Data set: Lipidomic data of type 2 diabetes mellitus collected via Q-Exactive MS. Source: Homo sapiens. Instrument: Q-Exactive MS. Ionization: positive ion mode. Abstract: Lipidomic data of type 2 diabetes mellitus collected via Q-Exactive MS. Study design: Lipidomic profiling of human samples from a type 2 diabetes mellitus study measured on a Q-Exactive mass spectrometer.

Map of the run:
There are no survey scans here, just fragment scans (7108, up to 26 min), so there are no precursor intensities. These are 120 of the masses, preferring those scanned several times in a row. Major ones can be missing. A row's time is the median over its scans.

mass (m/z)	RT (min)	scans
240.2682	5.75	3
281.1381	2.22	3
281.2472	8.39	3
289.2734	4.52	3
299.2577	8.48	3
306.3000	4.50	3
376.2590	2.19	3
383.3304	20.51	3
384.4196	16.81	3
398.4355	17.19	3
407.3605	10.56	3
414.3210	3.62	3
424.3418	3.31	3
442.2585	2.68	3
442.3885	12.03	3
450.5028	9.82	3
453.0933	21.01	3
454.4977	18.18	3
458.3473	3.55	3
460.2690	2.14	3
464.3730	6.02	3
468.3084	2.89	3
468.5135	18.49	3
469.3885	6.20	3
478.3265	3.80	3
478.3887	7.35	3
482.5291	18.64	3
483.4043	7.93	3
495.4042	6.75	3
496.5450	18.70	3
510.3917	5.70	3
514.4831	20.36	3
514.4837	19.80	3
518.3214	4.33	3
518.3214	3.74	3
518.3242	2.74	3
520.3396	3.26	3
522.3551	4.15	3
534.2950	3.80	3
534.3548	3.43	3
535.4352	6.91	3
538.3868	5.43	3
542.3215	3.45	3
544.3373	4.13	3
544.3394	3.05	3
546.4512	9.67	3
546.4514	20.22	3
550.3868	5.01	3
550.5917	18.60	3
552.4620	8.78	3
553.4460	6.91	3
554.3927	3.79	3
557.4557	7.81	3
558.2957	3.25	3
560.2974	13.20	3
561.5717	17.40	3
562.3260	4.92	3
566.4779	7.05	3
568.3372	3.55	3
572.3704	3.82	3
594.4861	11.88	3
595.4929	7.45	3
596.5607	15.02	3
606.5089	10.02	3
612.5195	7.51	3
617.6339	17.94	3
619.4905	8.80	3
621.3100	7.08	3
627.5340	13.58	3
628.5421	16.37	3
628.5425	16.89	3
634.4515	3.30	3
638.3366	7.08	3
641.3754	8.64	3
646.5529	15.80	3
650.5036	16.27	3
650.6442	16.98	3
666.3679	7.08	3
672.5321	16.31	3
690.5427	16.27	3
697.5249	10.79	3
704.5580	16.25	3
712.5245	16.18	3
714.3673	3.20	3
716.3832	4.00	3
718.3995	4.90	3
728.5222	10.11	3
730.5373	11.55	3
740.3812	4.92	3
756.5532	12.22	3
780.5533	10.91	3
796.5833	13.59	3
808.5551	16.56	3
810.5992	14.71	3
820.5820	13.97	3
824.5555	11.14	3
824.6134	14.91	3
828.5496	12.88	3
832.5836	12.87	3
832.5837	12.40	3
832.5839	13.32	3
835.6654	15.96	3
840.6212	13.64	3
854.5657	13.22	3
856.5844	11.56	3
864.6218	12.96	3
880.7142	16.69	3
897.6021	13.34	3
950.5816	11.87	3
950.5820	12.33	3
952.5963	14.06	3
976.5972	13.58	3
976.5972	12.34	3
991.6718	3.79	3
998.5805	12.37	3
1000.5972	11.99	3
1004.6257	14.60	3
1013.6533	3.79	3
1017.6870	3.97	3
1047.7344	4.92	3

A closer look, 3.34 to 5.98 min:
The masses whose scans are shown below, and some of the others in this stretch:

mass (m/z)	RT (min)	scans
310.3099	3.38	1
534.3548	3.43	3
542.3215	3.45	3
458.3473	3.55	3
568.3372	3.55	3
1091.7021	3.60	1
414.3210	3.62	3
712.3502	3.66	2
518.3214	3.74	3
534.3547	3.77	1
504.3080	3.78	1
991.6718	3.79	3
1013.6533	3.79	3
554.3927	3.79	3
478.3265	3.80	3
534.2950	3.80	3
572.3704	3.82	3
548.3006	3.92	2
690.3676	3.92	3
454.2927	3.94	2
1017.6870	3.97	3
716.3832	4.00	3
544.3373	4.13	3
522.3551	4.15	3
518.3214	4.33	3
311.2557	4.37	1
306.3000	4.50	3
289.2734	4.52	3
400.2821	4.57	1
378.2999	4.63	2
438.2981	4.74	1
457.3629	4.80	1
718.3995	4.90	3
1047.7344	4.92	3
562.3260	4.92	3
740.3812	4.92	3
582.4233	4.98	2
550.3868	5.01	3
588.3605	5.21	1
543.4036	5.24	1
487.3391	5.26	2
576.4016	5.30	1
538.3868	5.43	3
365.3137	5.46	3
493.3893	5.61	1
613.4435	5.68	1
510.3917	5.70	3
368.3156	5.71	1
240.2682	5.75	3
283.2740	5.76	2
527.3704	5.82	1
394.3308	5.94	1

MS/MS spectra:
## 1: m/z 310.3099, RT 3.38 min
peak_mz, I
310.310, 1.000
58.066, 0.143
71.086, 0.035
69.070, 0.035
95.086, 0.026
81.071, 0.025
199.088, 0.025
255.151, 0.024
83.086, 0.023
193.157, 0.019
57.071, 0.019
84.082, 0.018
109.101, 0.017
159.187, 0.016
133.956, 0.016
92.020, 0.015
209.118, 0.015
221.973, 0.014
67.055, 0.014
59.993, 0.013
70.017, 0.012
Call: The ion is C20H40NO+.
Peaks: 310.310: C20H40NO+ precursor | 109.101: C8H13+ | 95.086: C7H11+ | 84.082: C5H10N+ | 83.086: C6H11+ | 81.071: C6H9+ | 71.086: C5H11+ | 69.070: C5H9+ | 67.055: C5H7+ | 58.066: C3H8N+ | 57.071: C4H9+

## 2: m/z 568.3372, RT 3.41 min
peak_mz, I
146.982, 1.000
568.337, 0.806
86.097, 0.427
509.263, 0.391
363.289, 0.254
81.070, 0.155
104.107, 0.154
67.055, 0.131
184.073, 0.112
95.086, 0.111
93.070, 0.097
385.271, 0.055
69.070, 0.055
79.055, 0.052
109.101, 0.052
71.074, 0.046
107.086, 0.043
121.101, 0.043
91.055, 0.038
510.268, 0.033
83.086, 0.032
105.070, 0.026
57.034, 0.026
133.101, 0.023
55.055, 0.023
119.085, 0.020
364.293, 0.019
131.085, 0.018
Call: [M+Na]+ of LPC 20:3, C28H52NO7P.
Peaks: 568.337: C28H52NNaO7P+ precursor | 363.289: C21H40NaO3+ | 146.982: C2H5NaO4P+ | 121.101: C9H13+ | 109.101: C8H13+ | 107.086: C8H11+ | 104.107: C5H14NO+ | 95.086: C7H11+ | 93.070: C7H9+ | 86.097: C5H12N+ | 81.070: C6H9+ | 79.055: C6H7+ | 69.070: C5H9+ | 67.055: C5H7+

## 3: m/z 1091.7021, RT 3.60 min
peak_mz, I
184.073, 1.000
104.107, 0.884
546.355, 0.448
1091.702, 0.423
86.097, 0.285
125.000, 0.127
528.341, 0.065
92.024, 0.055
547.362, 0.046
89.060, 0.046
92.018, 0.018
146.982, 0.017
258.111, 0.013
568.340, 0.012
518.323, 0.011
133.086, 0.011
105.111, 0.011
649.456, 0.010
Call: Appears at about the same time as scan 2, and together they fit one molecule, C28H52NO7P, as [M+Na]+ there and [2M+H]+ here. That would make the ion C56H105N2O14P2+.
Peaks: 1091.702: C56H105N2O14P2+ precursor | 184.073: C5H15NO4P+ | 125.000: C2H6O4P+ | 104.107: C5H14NO+ | 86.097: C5H12N+

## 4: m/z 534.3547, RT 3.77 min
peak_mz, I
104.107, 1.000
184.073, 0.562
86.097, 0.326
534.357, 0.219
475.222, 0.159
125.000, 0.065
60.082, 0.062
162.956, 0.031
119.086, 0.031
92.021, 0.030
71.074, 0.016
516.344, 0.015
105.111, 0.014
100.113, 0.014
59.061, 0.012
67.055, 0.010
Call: LPC 19:2, C27H52NO7P, [M+H]+; lysophosphatidylcholine by its class-specific fragments. The chain is known only by its carbons and double bonds.
Peaks: 534.357: C27H53NO7P+ precursor | 184.073: C5H15NO4P+ | 125.000: C2H6O4P+ | 104.107: C5H14NO+ | 86.097: C5H12N+ | 60.082: C3H10N+

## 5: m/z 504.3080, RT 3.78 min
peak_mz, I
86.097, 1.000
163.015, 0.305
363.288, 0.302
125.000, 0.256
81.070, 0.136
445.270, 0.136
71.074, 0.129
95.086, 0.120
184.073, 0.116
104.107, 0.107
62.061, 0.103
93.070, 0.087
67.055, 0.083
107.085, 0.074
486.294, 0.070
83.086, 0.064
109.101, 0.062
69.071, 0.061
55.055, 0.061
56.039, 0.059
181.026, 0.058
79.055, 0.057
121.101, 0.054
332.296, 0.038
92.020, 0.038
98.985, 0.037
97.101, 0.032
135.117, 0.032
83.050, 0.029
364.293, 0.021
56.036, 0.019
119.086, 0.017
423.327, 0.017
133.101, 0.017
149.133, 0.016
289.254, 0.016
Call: The ion is C25H47NO7P+.
Peaks: 184.073: C5H15NO4P+ | 181.026: C5H10O5P+ | 163.015: C5H8O4P+ | 125.000: C2H6O4P+ | 121.101: C9H13+ | 109.101: C8H13+ | 107.085: C8H11+ | 104.107: C5H14NO+ | 95.086: C7H11+ | 93.070: C7H9+ | 86.097: C5H12N+ | 83.086: C6H11+ | 81.070: C6H9+ | 79.055: C6H7+ | 69.071: C5H9+ | 67.055: C5H7+ | 62.061: C2H8NO+ | 55.055: C4H7+

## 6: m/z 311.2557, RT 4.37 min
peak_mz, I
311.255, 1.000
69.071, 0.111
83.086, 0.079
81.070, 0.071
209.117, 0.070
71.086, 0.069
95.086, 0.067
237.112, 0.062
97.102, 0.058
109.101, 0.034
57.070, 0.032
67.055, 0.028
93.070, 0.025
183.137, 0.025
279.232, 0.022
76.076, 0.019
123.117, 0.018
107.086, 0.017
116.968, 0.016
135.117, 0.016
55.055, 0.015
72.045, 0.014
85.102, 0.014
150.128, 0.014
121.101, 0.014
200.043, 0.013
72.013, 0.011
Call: C17H36NaO3+; most likely C17H36O3 as [M+Na]+. No structure assigned. Another ion of the same compound would help confirm this.
Peaks: 311.255: C17H36NaO3+ precursor | 135.117: C10H15+ | 123.117: C9H15+ | 121.101: C9H13+ | 109.101: C8H13+ | 107.086: C8H11+ | 97.102: C7H13+ | 95.086: C7H11+ | 93.070: C7H9+ | 85.102: C6H13+ | 83.086: C6H11+ | 81.070: C6H9+ | 71.086: C5H11+ | 69.071: C5H9+ | 67.055: C5H7+ | 57.070: C4H9+ | 55.055: C4H7+

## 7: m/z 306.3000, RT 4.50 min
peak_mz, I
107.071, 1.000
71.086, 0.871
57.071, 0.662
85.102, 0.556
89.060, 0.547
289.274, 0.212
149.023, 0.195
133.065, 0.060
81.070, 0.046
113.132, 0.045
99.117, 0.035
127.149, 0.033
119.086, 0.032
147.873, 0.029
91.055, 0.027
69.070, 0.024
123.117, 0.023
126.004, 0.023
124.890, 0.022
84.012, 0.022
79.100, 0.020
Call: C17H40NO3+; most likely C17H36O3 as [M+NH4]+. No structure assigned. Class: Organooxygen compounds.
Peaks: 289.274: C17H37O3+ | 113.132: C8H17+ | 107.071: C4H11O3+ | 85.102: C6H13+ | 81.070: C6H9+ | 71.086: C5H11+ | 57.071: C4H9+
Ranked candidates for C17H36O3 [M+NH4]+: 2-(2-tridecoxyethoxy)ethanol, CCCCCCCCCCCCCOCCOCCO: 0.16 | other: 0.84

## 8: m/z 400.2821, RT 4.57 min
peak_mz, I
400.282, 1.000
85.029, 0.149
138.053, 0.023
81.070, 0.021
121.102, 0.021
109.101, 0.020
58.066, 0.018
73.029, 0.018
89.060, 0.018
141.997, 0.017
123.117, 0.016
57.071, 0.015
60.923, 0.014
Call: The ion is C23H39NNaO3+. Another ion of the same compound would help confirm this.
Peaks: 400.282: C23H39NNaO3+ precursor | 138.053: C5H9NNaO2+ | 123.117: C9H15+ | 121.102: C9H13+ | 109.101: C8H13+ | 85.029: C4H5O2+ | 81.070: C6H9+ | 73.029: C3H5O2+ | 58.066: C3H8N+ | 57.071: C4H9+

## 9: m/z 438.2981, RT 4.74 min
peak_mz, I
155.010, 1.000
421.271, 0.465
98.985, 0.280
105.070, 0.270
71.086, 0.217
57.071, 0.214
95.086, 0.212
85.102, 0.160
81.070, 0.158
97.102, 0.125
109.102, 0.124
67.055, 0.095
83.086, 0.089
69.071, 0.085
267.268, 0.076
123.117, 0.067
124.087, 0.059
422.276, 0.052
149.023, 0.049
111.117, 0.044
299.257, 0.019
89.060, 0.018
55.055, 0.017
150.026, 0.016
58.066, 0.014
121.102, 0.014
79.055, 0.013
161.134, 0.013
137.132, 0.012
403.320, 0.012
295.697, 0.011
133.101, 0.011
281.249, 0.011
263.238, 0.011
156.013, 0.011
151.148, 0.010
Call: The ion is C21H45NO6P+.
Peaks: 421.271: C21H42O6P+ | 155.010: C3H8O5P+ | 149.023: C8H5O3+ | 123.117: C9H15+ | 111.117: C8H15+ | 109.102: C8H13+ | 105.070: C8H9+ | 98.985: H4O4P+ | 97.102: C7H13+ | 95.086: C7H11+ | 85.102: C6H13+ | 83.086: C6H11+ | 81.070: C6H9+ | 71.086: C5H11+ | 69.071: C5H9+ | 67.055: C5H7+ | 57.071: C4H9+
Ranked candidates for C21H41O6P [M+NH4]+: CPA(18:0/0:0), CCCCCCCCCCCCCCCCCC(=O)OCC1COP(=O)(O)O1: 0.45 | CCCCCCCC=CCCCCCCCCC1OCC(COP(=O)(O)O)O1: 0.03 | other: 0.52

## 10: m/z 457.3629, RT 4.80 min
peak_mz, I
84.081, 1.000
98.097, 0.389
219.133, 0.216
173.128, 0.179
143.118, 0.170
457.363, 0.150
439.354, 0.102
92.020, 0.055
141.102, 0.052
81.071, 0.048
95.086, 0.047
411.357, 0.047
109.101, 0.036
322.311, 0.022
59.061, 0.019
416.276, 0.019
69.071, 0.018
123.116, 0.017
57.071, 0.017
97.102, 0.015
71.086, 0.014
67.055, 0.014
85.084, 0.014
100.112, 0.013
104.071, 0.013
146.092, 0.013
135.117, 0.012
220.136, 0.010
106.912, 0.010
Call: C25H49N2O5+; most likely C25H48N2O5 as [M+H]+. No structure assigned.
Peaks: 457.363: C25H49N2O5+ precursor | 439.354: C25H47N2O4+ | 173.128: C8H17N2O2+ | 143.118: C7H15N2O+ | 141.102: C7H13N2O+ | 98.097: C6H12N+ | 95.086: C7H11+ | 84.081: C5H10N+ | 81.071: C6H9+

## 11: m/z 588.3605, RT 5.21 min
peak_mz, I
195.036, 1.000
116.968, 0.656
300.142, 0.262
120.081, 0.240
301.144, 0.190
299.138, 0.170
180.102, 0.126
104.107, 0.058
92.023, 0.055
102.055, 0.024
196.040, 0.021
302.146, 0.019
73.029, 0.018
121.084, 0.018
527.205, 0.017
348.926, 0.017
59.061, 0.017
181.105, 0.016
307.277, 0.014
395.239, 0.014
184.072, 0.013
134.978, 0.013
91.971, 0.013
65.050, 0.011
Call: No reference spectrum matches. Formula: undetermined. Fragments with one fitting formula: 120.081 C8H10N+, 104.107 C5H14NO+. Commonly read as 120.081 (phenylalanine immonium), though other structures fit.

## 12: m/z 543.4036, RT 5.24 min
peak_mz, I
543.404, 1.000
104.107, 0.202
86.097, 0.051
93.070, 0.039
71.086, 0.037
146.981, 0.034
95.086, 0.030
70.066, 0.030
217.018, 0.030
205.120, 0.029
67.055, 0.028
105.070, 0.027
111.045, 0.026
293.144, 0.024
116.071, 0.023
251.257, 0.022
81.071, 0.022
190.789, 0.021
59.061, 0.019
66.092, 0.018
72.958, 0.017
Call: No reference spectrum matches. Formula: undetermined. Fragments with one fitting formula: 116.071 C5H10NO2+, 105.070 C8H9+, 104.107 C5H14NO+, 93.070 C7H9+, 86.097 C5H12N+, 81.071 C6H9+, 71.086 C5H11+, 70.066 C4H8N+, 59.061 C2H7N2+. Commonly read as 104.107 (choline), 86.097 (leucine or isoleucine immonium), though other structures fit.

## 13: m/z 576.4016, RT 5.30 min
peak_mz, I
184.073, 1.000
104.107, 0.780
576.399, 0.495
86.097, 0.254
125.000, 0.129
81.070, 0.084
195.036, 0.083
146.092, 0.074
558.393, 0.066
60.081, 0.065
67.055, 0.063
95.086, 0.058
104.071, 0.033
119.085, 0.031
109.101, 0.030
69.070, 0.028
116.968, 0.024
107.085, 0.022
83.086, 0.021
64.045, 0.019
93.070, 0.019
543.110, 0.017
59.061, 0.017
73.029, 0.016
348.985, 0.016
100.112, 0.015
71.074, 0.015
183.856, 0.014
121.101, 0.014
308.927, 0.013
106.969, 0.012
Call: Lipid: LPC 22:2 (C30H58NO7P, [M+H]+).
Peaks: 576.399: C30H59NO7P+ precursor | 558.393: C30H57NO6P+ | 184.073: C5H15NO4P+ | 125.000: C2H6O4P+ | 104.107: C5H14NO+ | 95.086: C7H11+ | 86.097: C5H12N+ | 81.070: C6H9+ | 67.055: C5H7+ | 60.081: C3H10N+

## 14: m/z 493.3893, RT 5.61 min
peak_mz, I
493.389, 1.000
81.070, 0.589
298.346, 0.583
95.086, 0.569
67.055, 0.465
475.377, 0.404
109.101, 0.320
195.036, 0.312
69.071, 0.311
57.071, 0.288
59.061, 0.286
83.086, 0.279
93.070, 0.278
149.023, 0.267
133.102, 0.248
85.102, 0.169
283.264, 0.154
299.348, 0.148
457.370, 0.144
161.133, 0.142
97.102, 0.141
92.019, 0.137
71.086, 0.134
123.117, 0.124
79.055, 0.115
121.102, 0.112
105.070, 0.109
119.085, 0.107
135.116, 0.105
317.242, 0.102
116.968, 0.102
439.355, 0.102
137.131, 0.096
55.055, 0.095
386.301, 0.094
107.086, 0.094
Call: C30H53O5+; most likely C30H52O5 as [M+H]+. No structure assigned.
Peaks: 493.389: C30H53O5+ precursor | 457.370: C30H49O3+ | 283.264: C18H35O2+ | 161.133: C12H17+ | 149.023: C8H5O3+ | 135.116: C10H15+ | 133.102: C10H13+ | 123.117: C9H15+ | 121.102: C9H13+ | 119.085: C9H11+ | 109.101: C8H13+ | 107.086: C8H11+ | 105.070: C8H9+ | 97.102: C7H13+ | 95.086: C7H11+ | 93.070: C7H9+ | 85.102: C6H13+ | 83.086: C6H11+ | 81.070: C6H9+ | 79.055: C6H7+ | 71.086: C5H11+ | 69.071: C5H9+ | 67.055: C5H7+ | 57.071: C4H9+ | 55.055: C4H7+

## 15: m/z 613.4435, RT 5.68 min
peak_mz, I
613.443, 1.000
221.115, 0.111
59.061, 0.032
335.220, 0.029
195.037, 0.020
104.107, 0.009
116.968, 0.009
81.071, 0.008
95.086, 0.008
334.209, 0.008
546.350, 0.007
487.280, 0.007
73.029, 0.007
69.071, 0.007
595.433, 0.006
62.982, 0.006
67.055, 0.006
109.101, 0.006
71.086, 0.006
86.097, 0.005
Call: The ion is C36H62NaO6+. Another ion of the same compound would help confirm this.
Peaks: 613.443: C36H62NaO6+ precursor | 595.433: C36H60NaO5+ | 335.220: C18H32NaO4+ | 221.115: C11H18NaO3+ | 109.101: C8H13+ | 95.086: C7H11+ | 81.071: C6H9+ | 73.029: C3H5O2+ | 71.086: C5H11+ | 69.071: C5H9+ | 67.055: C5H7+

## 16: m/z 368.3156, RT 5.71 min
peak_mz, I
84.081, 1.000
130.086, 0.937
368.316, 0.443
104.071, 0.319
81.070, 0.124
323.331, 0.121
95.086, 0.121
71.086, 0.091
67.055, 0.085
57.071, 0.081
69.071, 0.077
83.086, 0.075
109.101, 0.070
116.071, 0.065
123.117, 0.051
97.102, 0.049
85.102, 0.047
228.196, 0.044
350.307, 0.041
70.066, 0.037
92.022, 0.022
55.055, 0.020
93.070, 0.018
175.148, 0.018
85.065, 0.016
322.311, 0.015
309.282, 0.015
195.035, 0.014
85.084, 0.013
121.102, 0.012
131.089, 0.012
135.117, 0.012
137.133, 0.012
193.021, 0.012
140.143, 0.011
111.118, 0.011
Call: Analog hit: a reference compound | CCCCCCCCCCCCCCCC(=O)NC(C(=O)O)C(C)C | [M+H]+ | delta +12.0000 | +C. Ion C22H42NO3+, neutral C22H41NO3. Treat the relationship as a lead only.
Peaks: 368.316: C22H42NO3+ precursor | 130.086: C6H12NO2+ | 121.102: C9H13+ | 116.071: C5H10NO2+ | 109.101: C8H13+ | 104.071: C4H10NO2+ | 97.102: C7H13+ | 95.086: C7H11+ | 93.070: C7H9+ | 85.102: C6H13+ | 84.081: C5H10N+ | 83.086: C6H11+ | 81.070: C6H9+ | 71.086: C5H11+ | 70.066: C4H8N+ | 69.071: C5H9+ | 67.055: C5H7+ | 57.071: C4H9+ | 55.055: C4H7+

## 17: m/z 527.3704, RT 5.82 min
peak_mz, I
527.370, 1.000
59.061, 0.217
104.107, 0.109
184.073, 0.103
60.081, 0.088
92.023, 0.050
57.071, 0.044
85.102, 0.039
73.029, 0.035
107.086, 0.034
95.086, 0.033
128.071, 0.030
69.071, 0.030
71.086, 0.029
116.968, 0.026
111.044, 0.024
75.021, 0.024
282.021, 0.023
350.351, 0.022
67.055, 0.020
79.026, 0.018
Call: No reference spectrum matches. Formula: undetermined. Fragments with one fitting formula: 128.071 C6H10NO2+, 111.044 C6H7O2+, 107.086 C8H11+, 104.107 C5H14NO+, 95.086 C7H11+, 85.102 C6H13+, 73.029 C3H5O2+, 71.086 C5H11+. Commonly read as 104.107 (choline), though other structures fit.

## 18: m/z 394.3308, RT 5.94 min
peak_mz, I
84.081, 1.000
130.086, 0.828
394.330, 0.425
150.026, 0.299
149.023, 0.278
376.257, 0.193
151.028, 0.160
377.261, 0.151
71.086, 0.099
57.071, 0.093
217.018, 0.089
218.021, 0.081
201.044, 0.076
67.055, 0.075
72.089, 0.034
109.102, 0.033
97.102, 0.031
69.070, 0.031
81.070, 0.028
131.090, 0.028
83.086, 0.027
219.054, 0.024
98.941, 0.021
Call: The ion is C24H44NO3+.
Peaks: 394.330: C24H44NO3+ precursor | 130.086: C6H12NO2+ | 84.081: C5H10N+ | 71.086: C5H11+ | 67.055: C5H7+ | 57.071: C4H9+

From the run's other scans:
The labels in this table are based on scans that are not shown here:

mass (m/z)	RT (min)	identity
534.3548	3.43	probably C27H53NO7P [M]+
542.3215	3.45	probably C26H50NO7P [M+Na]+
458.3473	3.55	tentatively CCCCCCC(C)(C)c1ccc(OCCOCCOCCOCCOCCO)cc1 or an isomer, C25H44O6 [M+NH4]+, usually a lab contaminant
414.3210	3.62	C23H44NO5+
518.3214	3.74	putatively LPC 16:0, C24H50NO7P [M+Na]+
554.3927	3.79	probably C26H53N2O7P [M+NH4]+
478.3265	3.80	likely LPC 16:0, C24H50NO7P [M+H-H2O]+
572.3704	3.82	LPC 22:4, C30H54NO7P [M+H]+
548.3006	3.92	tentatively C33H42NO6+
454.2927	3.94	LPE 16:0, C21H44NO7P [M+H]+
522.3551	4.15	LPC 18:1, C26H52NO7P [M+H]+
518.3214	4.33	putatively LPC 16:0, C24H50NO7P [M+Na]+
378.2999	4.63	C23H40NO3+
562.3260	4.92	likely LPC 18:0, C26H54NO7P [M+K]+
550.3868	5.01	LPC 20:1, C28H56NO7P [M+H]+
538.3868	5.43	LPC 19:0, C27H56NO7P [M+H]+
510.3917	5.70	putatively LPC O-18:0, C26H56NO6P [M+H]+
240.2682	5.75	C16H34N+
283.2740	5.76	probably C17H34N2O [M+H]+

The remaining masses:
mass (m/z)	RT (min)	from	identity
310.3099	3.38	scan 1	C20H40NO+
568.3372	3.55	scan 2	LPC 20:3, C28H52NO7P [M+Na]+
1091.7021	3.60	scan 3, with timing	probably [2M+H]+ of the molecule that gives 568.3372 (LPC 20:3)
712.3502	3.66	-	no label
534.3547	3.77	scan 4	LPC 19:2, C27H52NO7P [M+H]+
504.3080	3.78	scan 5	C25H47NO7P+
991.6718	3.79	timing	probably [2M+H]+ of the molecule that gives 518.3214 (putatively LPC 16:0)
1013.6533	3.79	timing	probably [2M+Na]+ of the molecule that gives 518.3214 (putatively LPC 16:0)
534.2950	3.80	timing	probably [M+K]+ of the molecule that gives 518.3214 (putatively LPC 16:0)
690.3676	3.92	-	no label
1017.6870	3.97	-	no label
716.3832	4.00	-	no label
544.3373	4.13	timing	probably [M+Na]+ of the molecule that gives 522.3551 (LPC 18:1)
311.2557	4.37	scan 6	probably C17H36O3 [M+Na]+
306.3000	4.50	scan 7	probably C17H36O3 [M+NH4]+
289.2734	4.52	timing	probably [M+H]+ of the molecule that gives 306.3000 (C17H36O3)
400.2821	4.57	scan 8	probably C23H39NNaO3+
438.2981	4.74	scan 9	C21H45NO6P+
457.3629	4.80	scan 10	probably C25H48N2O5 [M+H]+
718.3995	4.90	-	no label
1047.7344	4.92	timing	probably [2M+H]+ of the molecule that gives 562.3260 (likely LPC 18:0)
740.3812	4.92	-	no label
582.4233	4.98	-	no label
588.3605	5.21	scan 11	no label
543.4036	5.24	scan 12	no label
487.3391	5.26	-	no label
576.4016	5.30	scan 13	LPC 22:2, C30H58NO7P [M+H]+
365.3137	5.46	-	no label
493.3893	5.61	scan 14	probably C30H52O5 [M+H]+
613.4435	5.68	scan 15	probably C36H62NaO6+
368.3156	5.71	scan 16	probably C22H41NO3 [M+H]+
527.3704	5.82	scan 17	no label
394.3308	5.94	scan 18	C24H44NO3+

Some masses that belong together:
- At 3.55 min, 2 masses probably come from one molecule, LPC 20:3 (C28H52NO7P): 568.3372 [M+Na]+ and 1091.7021 [2M+H]+.
- At 3.74 min, 4 masses probably come from one molecule, putatively LPC 16:0 (C24H50NO7P): 518.3214 [M+Na]+, 534.2950 [M+K]+, 991.6718 [2M+H]+ and 1013.6533 [2M+Na]+.
- At 4.15 min, 2 masses probably come from one molecule, LPC 18:1 (C26H52NO7P): 522.3551 [M+H]+ and 544.3373 [M+Na]+.
- At 4.50 min, 2 masses probably come from one molecule, C17H36O3: 306.3000 [M+NH4]+ and 289.2734 [M+H]+.
- At 4.92 min, 2 masses probably come from one molecule, likely LPC 18:0 (C26H54NO7P): 562.3260 [M+K]+ and 1047.7344 [2M+H]+.